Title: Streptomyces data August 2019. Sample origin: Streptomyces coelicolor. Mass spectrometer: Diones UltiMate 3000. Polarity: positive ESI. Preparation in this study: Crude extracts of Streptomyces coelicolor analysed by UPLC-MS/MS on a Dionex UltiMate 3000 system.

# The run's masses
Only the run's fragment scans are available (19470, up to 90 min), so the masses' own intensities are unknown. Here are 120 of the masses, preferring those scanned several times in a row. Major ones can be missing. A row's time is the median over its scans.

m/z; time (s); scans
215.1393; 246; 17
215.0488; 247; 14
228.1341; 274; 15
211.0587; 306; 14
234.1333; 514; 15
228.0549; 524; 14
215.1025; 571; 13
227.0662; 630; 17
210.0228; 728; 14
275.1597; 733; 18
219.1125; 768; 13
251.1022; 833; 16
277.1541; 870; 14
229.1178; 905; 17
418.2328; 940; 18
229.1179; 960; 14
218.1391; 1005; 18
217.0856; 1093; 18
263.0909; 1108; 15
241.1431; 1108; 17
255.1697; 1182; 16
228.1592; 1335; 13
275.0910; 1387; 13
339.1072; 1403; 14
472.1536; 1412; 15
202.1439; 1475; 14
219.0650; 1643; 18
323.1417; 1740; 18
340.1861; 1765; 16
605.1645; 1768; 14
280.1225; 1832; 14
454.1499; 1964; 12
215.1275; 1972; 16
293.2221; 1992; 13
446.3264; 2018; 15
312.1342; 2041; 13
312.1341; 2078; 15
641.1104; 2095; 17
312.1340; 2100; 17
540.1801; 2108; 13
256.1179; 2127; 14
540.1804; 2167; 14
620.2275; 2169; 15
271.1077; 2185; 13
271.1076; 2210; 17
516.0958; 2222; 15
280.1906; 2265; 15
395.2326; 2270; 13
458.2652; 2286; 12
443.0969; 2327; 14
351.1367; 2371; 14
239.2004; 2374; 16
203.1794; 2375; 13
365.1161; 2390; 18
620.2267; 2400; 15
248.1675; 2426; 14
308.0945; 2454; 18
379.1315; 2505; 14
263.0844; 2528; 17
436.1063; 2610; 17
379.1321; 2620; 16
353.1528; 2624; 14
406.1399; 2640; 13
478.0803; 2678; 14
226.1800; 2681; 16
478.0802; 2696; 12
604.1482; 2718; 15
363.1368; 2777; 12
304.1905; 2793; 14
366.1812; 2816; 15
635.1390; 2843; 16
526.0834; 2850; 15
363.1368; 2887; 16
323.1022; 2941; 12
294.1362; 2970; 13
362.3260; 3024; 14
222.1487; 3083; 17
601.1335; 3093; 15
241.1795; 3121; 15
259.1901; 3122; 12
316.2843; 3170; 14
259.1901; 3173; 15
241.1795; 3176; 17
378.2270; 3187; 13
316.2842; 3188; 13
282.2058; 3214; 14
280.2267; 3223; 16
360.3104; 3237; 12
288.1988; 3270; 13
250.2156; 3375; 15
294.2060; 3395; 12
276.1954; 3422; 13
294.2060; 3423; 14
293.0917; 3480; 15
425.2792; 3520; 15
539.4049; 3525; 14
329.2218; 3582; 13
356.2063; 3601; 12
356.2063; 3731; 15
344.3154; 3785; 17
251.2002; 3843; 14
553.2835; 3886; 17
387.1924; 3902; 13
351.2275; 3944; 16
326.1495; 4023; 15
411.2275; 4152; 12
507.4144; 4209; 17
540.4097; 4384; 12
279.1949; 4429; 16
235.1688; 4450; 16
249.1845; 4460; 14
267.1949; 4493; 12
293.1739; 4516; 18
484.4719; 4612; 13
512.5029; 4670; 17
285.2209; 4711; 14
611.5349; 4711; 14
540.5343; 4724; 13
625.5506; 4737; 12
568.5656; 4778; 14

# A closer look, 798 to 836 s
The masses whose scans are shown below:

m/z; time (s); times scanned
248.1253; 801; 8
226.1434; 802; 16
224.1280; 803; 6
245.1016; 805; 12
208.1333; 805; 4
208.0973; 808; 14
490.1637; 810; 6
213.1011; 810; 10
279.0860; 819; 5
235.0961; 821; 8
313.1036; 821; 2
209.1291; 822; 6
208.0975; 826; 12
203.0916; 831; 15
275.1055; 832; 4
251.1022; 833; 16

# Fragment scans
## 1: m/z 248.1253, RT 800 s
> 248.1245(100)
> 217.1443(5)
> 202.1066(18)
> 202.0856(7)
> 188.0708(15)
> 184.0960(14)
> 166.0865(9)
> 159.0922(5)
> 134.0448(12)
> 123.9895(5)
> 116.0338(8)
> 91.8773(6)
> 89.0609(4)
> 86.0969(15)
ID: The ion is C12H19NNaO3+. This ion alone may not settle the call.

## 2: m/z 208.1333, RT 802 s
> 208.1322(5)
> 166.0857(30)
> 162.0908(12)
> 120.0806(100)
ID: The ion is C12H18NO2+. Estimated probability 1.00. Likely class: Carboxylic acids and derivatives.
Annotated peaks:
- m/z 208.1322 C12H18NO2+ precursor
- m/z 166.0857 C9H12NO2+ (C3H6 lost)
- m/z 162.0908 C10H12NO+ (C2H6O lost)
- m/z 120.0806 C8H10N+ (C4H8O2 lost)

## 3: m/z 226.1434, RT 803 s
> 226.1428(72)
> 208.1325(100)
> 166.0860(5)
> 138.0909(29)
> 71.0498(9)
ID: Ion C12H20NO3+, likely [M+H]+ of C12H19NO3; structure open. Estimated probability 0.98.
Annotated peaks:
- m/z 226.1428 C12H20NO3+ precursor
- m/z 208.1325 C12H18NO2+ (H2O lost)
- m/z 166.0860 C9H12NO2+ (C3H8O lost)
- m/z 138.0909 C8H12NO+ (C4H8O2 lost)
- m/z 71.0498 C4H7O+

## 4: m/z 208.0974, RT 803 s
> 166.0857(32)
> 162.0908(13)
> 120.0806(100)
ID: [M+H]+, C11H13NO3, CC(=O)NC(Cc1ccccc1)C(=O)O, N-acetylphenylalanine [level 2]. (Organic acids and derivatives / Carboxylic acids and derivatives).
Annotated peaks:
- m/z 166.0857 C9H12NO2+ (C2H2O lost)
- m/z 162.0908 C10H12NO+ (CH2O2 lost)
- m/z 120.0806 C8H10N+ phenylalanine immonium

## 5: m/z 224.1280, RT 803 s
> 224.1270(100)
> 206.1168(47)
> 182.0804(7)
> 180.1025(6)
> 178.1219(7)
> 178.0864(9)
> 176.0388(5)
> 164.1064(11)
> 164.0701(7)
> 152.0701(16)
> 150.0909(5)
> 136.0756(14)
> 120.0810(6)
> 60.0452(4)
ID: The ion is C12H18NO3+. Estimated probability 1.00.
Annotated peaks:
- m/z 224.1270 C12H18NO3+ precursor
- m/z 206.1168 C12H16NO2+ (H2O lost)
- m/z 182.0804 C9H12NO3+ (C3H6 lost)
- m/z 180.1025 C10H14NO2+ (C2H4O lost)
- m/z 178.1219 C11H16NO+ (CH2O2 lost)
- m/z 178.0864 C10H12NO2+ (C2H6O lost)
- m/z 164.1064 C10H14NO+ (C2H4O2 lost)
- m/z 164.0701 C9H10NO2+ (C3H8O lost)
- m/z 152.0701 C8H10NO2+ (C4H8O lost)
- m/z 150.0909 C9H12NO+ (C3H6O2 lost)
- m/z 136.0756 C8H10NO+ (C4H8O2 lost)
- m/z 120.0810 C8H10N+
- m/z 60.0452 C2H6NO+

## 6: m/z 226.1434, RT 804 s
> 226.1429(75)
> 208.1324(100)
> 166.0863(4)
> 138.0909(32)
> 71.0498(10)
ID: Ion C12H20NO3+, likely [M+H]+ of C12H19NO3; structure open. Estimated probability 0.98.
Annotated peaks:
- m/z 226.1429 C12H20NO3+ precursor
- m/z 208.1324 C12H18NO2+ (H2O lost)
- m/z 166.0863 C9H12NO2+ (C3H8O lost)
- m/z 138.0909 C8H12NO+ (C4H8O2 lost)
- m/z 71.0498 C4H7O+

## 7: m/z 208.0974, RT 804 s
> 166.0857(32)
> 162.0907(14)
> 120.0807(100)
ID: [M+H]+, C11H13NO3, c1cccc(CC(NC(C)=O)C(=O)O)c1, N-acetylphenylalanine [level 2]. Belongs to Organic acids and derivatives / Carboxylic acids and derivatives.
Annotated peaks:
- m/z 166.0857 C9H12NO2+ (C2H2O lost)
- m/z 162.0907 C10H12NO+ (CH2O2 lost)
- m/z 120.0807 C8H10N+ phenylalanine immonium

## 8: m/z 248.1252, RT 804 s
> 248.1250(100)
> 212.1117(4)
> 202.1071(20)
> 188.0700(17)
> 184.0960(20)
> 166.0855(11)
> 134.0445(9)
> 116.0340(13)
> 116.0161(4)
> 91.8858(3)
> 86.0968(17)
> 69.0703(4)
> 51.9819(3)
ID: Ion C12H19NNaO3+, likely [M+Na]+ of C12H19NO3; structure open. This ion alone may not settle the call. Estimated probability 0.91.
Annotated peaks:
- m/z 248.1250 C12H19NNaO3+ precursor
- m/z 184.0960 C9H14NO3+ (C3H5Na lost)
- m/z 166.0855 C9H12NO2+ (C3H7NaO lost)
- m/z 116.0340 C4H6NO3+
- m/z 86.0968 C5H12N+
- m/z 69.0703 C5H9+

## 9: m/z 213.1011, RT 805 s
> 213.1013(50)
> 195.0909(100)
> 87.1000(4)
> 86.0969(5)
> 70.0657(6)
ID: Ion C13H13N2O+, likely [M+H]+ of C13H12N2O; structure open. Estimated probability 0.98.
Annotated peaks:
- m/z 213.1013 C13H13N2O+ precursor
- m/z 195.0909 C13H11N2+ (H2O lost)
- m/z 70.0657 C4H8N+
Ranked candidates for C13H12N2O [M+H]+:
- 0.17 Cordysinin C, CC(O)c1nccc2c1[nH]c1ccccc12
- 0.05 2-(9H-beta-Carbolin-1-yl)ethanol, OCCc1nccc2c1[nH]c1ccccc12
- 0.03 1-(9H-pyrido[3,4-b]indol-3-yl)ethanol, CC(O)c1cc2c(cn1)[nH]c1ccccc12
- 0.75 none of these

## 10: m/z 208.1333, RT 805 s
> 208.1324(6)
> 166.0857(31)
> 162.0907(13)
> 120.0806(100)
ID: The ion is C12H18NO2+. Estimated probability 1.00. Likely class: Carboxylic acids and derivatives.
Annotated peaks:
- m/z 208.1324 C12H18NO2+ precursor
- m/z 166.0857 C9H12NO2+ (C3H6 lost)
- m/z 162.0907 C10H12NO+ (C2H6O lost)
- m/z 120.0806 C8H10N+ (C4H8O2 lost)

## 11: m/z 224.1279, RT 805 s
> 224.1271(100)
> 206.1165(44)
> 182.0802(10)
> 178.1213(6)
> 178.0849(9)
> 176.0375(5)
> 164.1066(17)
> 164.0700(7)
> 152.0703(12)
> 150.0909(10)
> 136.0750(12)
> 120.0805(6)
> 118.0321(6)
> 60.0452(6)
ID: The ion is C12H18NO3+. Estimated probability 1.00.
Annotated peaks:
- m/z 224.1271 C12H18NO3+ precursor
- m/z 206.1165 C12H16NO2+ (H2O lost)
- m/z 182.0802 C9H12NO3+ (C3H6 lost)
- m/z 178.1213 C11H16NO+ (CH2O2 lost)
- m/z 178.0849 C10H12NO2+ (C2H6O lost)
- m/z 164.1066 C10H14NO+ (C2H4O2 lost)
- m/z 164.0700 C9H10NO2+ (C3H8O lost)
- m/z 152.0703 C8H10NO2+ (C4H8O lost)
- m/z 150.0909 C9H12NO+ (C3H6O2 lost)
- m/z 136.0750 C8H10NO+ (C4H8O2 lost)
- m/z 120.0805 C8H10N+
- m/z 60.0452 C2H6NO+

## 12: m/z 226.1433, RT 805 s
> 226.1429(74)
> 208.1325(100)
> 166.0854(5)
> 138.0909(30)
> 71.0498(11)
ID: Ion C12H20NO3+, likely [M+H]+ of C12H19NO3; structure open. Estimated probability 0.98.
Annotated peaks:
- m/z 226.1429 C12H20NO3+ precursor
- m/z 208.1325 C12H18NO2+ (H2O lost)
- m/z 166.0854 C9H12NO2+ (C3H8O lost)
- m/z 138.0909 C8H12NO+ (C4H8O2 lost)
- m/z 71.0498 C4H7O+

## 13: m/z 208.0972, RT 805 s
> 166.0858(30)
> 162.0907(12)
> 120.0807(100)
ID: Putatively N-acetylphenylalanine (C11H13NO3, [M+H]+): CC(=O)NC(Cc1ccccc1)C(=O)O. Class: Carboxylic acids and derivatives.
Annotated peaks:
- m/z 166.0858 C9H12NO2+ (C2H2O lost)
- m/z 162.0907 C10H12NO+ (CH2O2 lost)
- m/z 120.0807 C8H10N+ phenylalanine immonium

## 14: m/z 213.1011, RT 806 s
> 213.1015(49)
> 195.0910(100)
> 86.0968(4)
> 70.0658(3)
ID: Ion C13H13N2O+, likely [M+H]+ of C13H12N2O; structure open. Estimated probability 0.99.
Annotated peaks:
- m/z 213.1015 C13H13N2O+ precursor
- m/z 195.0910 C13H11N2+ (H2O lost)
Ranked candidates for C13H12N2O [M+H]+:
- 0.17 Cordysinin C, CC(O)c1nccc2c1[nH]c1ccccc12
- 0.05 2-(9H-beta-Carbolin-1-yl)ethanol, OCCc1nccc2c1[nH]c1ccccc12
- 0.03 1-(9H-pyrido[3,4-b]indol-3-yl)ethanol, CC(O)c1cc2c(cn1)[nH]c1ccccc12
- 0.75 none of these

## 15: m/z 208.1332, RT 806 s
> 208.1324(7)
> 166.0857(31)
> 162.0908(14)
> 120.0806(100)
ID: The ion is C12H18NO2+. Estimated probability 1.00. Likely class: Carboxylic acids and derivatives.
Annotated peaks:
- m/z 208.1324 C12H18NO2+ precursor
- m/z 166.0857 C9H12NO2+ (C3H6 lost)
- m/z 162.0908 C10H12NO+ (C2H6O lost)
- m/z 120.0806 C8H10N+ (C4H8O2 lost)

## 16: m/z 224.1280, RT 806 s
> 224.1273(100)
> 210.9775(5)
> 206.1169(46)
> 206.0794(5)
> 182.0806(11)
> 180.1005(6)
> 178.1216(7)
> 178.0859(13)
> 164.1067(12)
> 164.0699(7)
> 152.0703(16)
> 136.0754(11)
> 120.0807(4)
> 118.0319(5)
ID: The ion is C12H18NO3+. Estimated probability 1.00.
Annotated peaks:
- m/z 224.1273 C12H18NO3+ precursor
- m/z 206.1169 C12H16NO2+ (H2O lost)
- m/z 182.0806 C9H12NO3+ (C3H6 lost)
- m/z 180.1005 C10H14NO2+ (C2H4O lost)
- m/z 178.1216 C11H16NO+ (CH2O2 lost)
- m/z 178.0859 C10H12NO2+ (C2H6O lost)
- m/z 164.1067 C10H14NO+ (C2H4O2 lost)
- m/z 164.0699 C9H10NO2+ (C3H8O lost)
- m/z 152.0703 C8H10NO2+ (C4H8O lost)
- m/z 136.0754 C8H10NO+ (C4H8O2 lost)
- m/z 120.0807 C8H10N+

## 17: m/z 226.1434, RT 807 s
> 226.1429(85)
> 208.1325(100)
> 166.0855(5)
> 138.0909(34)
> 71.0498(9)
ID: Ion C12H20NO3+, likely [M+H]+ of C12H19NO3; structure open. Estimated probability 0.98.
Annotated peaks:
- m/z 226.1429 C12H20NO3+ precursor
- m/z 208.1325 C12H18NO2+ (H2O lost)
- m/z 166.0855 C9H12NO2+ (C3H8O lost)
- m/z 138.0909 C8H12NO+ (C4H8O2 lost)
- m/z 71.0498 C4H7O+

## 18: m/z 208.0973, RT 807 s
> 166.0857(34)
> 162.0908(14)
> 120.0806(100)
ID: Level 2: N-acetylphenylalanine | C11H13NO3 | [M+H]+ | C(Cc1ccccc1)(NC(C)=O)C(=O)O. (Organic acids and derivatives / Carboxylic acids and derivatives).
Annotated peaks:
- m/z 166.0857 C9H12NO2+ (C2H2O lost)
- m/z 162.0908 C10H12NO+ (CH2O2 lost)
- m/z 120.0806 C8H10N+ phenylalanine immonium

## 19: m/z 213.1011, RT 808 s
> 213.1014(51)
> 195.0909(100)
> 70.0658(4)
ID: Ion C13H13N2O+, likely [M+H]+ of C13H12N2O; structure open. Estimated probability 0.99.
Annotated peaks:
- m/z 213.1014 C13H13N2O+ precursor
- m/z 195.0909 C13H11N2+ (H2O lost)
Ranked candidates for C13H12N2O [M+H]+:
- 0.17 Cordysinin C, CC(O)c1nccc2c1[nH]c1ccccc12
- 0.05 2-(9H-beta-Carbolin-1-yl)ethanol, OCCc1nccc2c1[nH]c1ccccc12
- 0.03 1-(9H-pyrido[3,4-b]indol-3-yl)ethanol, CC(O)c1cc2c(cn1)[nH]c1ccccc12
- 0.75 none of these

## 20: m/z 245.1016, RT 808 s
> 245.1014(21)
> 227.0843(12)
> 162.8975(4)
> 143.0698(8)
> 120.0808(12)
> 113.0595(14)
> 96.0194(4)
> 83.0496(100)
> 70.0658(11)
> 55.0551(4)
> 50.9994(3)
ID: Mass differences fit C5H8O4 to 113.0595, C6H10O5 to 83.0496. By mass alone: 120.0808 C8H10N+, 83.0496 C5H7O+, 70.0658 C4H8N+. Formula: undetermined. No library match.

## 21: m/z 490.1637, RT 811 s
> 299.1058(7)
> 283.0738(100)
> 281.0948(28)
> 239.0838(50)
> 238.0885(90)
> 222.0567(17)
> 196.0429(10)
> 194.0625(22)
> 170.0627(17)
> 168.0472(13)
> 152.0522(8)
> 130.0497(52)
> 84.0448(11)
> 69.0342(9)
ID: By mass alone: 130.0497 C5H8NO3+, 84.0448 C4H6NO+, 69.0342 C4H5O+. Formula: undetermined. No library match.

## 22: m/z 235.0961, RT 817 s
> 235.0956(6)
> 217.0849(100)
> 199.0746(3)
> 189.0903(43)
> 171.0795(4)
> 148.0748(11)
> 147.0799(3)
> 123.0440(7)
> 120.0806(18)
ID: Best formula C13H14O4 as [M+H]+; not identified further.
Annotated peaks:
- m/z 235.0956 C13H15O4+ precursor
- m/z 217.0849 C13H13O3+ (H2O lost)
- m/z 189.0903 C12H13O2+ (CH2O2 lost)
- m/z 123.0440 C7H7O2+

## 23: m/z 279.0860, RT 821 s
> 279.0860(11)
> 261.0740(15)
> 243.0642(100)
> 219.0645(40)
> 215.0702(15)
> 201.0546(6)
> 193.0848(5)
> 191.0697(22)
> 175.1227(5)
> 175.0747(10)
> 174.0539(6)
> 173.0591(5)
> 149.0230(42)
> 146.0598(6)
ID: Ion C14H15O6+, likely [M+H]+ of C14H14O6; structure open. Estimated probability 0.95.
Annotated peaks:
- m/z 279.0860 C14H15O6+ precursor
- m/z 261.0740 C14H13O5+ (H2O lost)
- m/z 243.0642 C14H11O4+ (2 H2O lost)
- m/z 219.0645 C12H11O4+ (C2H4O2 lost)
- m/z 215.0702 C13H11O3+ (CH2O2 + H2O lost)
- m/z 201.0546 C12H9O3+ (C2H6O3 lost)
- m/z 193.0848 C11H13O3+ (C3H2O3 lost)
- m/z 191.0697 C11H11O3+ (C3H4O3 lost)
- m/z 175.0747 C11H11O2+
- m/z 173.0591 C11H9O2+
- m/z 149.0230 C8H5O3+

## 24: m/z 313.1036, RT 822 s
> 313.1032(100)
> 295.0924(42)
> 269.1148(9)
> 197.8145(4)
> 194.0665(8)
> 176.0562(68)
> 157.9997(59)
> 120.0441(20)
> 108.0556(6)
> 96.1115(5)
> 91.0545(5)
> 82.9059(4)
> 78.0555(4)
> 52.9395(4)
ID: Level 3: C14H12N6O3 | [M+H]+ | Pteroic acid or isomer | Nc1nc(=O)c2nc(CNc3ccc(C(=O)O)cc3)cnc2[nH]1. Compound class: Organoheterocyclic compounds / Pteridines and derivatives.
Annotated peaks:
- m/z 313.1032 C14H13N6O3+ precursor
- m/z 295.0924 C14H11N6O2+ (H2O lost)
- m/z 269.1148 C13H13N6O+ (CO2 lost)
- m/z 194.0665 C7H8N5O2+
- m/z 176.0562 C7H6N5O+
- m/z 120.0441 C7H6NO+
- m/z 108.0556 C5H6N3+

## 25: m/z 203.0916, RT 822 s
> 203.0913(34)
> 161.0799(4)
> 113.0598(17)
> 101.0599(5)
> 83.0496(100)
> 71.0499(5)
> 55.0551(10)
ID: Ion C9H15O5+, likely [M+H]+ of C9H14O5; structure open. Estimated probability 0.74. Likely class: Carboxylic acids and derivatives.
Annotated peaks:
- m/z 203.0913 C9H15O5+ precursor
- m/z 113.0598 C6H9O2+ (C3H6O3 lost)
- m/z 101.0599 C5H9O2+
- m/z 83.0496 C5H7O+
- m/z 71.0499 C4H7O+
- m/z 55.0551 C4H7+
Ranked candidates:
- 0.11 CC(=O)OCC12COC(C)(OC1)OC2 as [M+H]+
- 0.11 [3-(acetyloxymethyl)oxetan-3-yl]methyl acetate, CC(=O)OCC1(COC(C)=O)COC1 as [M+H]+
- 0.10 CC(=O)OCC(CO)(CO)COC(C)=O as [M+H-H2O]+
- 0.68 none of these

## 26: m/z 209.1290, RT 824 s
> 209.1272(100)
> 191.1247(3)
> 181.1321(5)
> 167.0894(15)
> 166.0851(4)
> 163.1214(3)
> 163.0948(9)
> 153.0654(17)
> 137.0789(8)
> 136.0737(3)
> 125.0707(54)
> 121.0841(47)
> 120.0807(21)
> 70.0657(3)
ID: Best ion formula, uncertain: C11H17N2O2+. Estimated probability 0.63.
Annotated peaks:
- m/z 209.1272 C11H17N2O2+ precursor
- m/z 181.1321 C10H17N2O+ (CO lost)
- m/z 166.0851 C9H12NO2+ (C2H5N lost)
- m/z 163.1214 C10H15N2+ (CH2O2 lost)
- m/z 153.0654 C7H9N2O2+ (C4H8 lost)
- m/z 125.0707 C6H9N2O+ (C5H8O lost)
- m/z 120.0807 C8H10N+ (C3H7NO2 lost)
- m/z 70.0657 C4H8N+

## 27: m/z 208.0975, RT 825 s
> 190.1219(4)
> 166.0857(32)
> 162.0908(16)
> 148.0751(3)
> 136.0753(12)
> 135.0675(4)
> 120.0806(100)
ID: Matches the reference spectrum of N-acetylphenylalanine. Formula C11H13NO3, ion [M+H]+, structure CC(=O)NC(Cc1ccccc1)C(=O)O. (Organic acids and derivatives / Carboxylic acids and derivatives).
Annotated peaks:
- m/z 166.0857 C9H12NO2+ (C2H2O lost)
- m/z 162.0908 C10H12NO+ (CH2O2 lost)
- m/z 120.0806 C8H10N+ phenylalanine immonium

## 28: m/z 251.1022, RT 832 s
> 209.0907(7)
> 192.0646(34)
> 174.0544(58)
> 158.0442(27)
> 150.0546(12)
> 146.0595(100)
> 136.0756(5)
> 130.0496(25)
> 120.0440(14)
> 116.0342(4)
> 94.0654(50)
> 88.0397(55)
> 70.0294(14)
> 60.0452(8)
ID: C12H14N2O4, [M+H]+, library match (level 2). SMILES CC(=O)NC(CC(=O)c1ccccc1N)C(=O)O.
Annotated peaks:
- m/z 209.0907 C10H13N2O3+ (C2H2O lost)
- m/z 192.0646 C10H10NO3+ (*C(CC(=O)c1ccccc1N)C(=O)O)
- m/z 174.0544 C10H8NO2+ (C2H7NO2 lost)
- m/z 158.0442 C6H8NO4+ (*C(=O)CC(NC(C)=O)C(=O)O)
- m/z 150.0546 C8H8NO2+
- m/z 146.0595 C9H8NO+
- m/z 136.0756 C8H10NO+ (*CC(=O)c1ccccc1N)
- m/z 130.0496 C5H8NO3+ (*CC(NC(C)=O)C(=O)O)
- m/z 120.0440 C7H6NO+ (*C(=O)c1ccccc1N)
- m/z 116.0342 C4H6NO3+ (*C(NC(C)=O)C(=O)O)
- m/z 94.0654 C6H8N+ (*c1ccccc1N)
- m/z 88.0397 C3H6NO2+
- m/z 70.0294 C3H4NO+
- m/z 60.0452 C2H6NO+

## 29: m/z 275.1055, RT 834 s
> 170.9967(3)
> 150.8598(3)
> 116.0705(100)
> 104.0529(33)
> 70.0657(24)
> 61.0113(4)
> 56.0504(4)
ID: Ion C11H19N2O4S+, likely [M+H]+ of C11H18N2O4S; structure open. Estimated probability 0.98. Likely class: Carboxylic acids and derivatives.
Annotated peaks:
- m/z 116.0705 C5H10NO2+
- m/z 104.0529 C4H10NS+
- m/z 70.0657 C4H8N+
- m/z 56.0504 C3H6N+
Ranked candidates for C11H18N2O4S [M+H]+:
- 0.23 CSCCC(NC=O)C(=O)N1CCCC1C(=O)O (in silico)
- 0.77 none of these

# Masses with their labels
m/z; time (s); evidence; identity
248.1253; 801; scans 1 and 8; probably C12H19NO3 [M+Na]+
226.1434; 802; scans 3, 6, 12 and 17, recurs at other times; probably C12H19NO3 [M+H]+ (perhaps background, or a peak's tail)
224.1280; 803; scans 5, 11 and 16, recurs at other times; C12H18NO3+ (perhaps background, or a peak's tail)
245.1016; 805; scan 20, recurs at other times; not assigned (perhaps background, or a peak's tail)
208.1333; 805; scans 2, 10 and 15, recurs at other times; C12H18NO2+ (perhaps background, or a peak's tail)
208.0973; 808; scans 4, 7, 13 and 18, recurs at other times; putatively N-acetylphenylalanine, C11H13NO3 [M+H]+ (perhaps background, or a peak's tail)
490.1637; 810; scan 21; not assigned
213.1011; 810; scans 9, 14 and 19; probably C13H12N2O [M+H]+
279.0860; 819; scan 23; probably C14H14O6 [M+H]+
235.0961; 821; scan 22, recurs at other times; probably C13H14O4 [M+H]+ (perhaps background, or a peak's tail)
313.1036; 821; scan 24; tentatively Pteroic acid or an isomer, C14H12N6O3 [M+H]+
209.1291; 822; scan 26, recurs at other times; tentatively C11H17N2O2+ (perhaps background, or a peak's tail)
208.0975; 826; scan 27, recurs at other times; putatively N-acetylphenylalanine, C11H13NO3 [M+H]+ (perhaps background, or a peak's tail)
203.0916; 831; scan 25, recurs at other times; probably C9H14O5 [M+H]+ (perhaps background, or a peak's tail)
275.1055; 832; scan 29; probably C11H18N2O4S [M+H]+
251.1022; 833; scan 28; putatively CC(=O)NC(CC(=O)c1ccccc1N)C(=O)O, C12H14N2O4 [M+H]+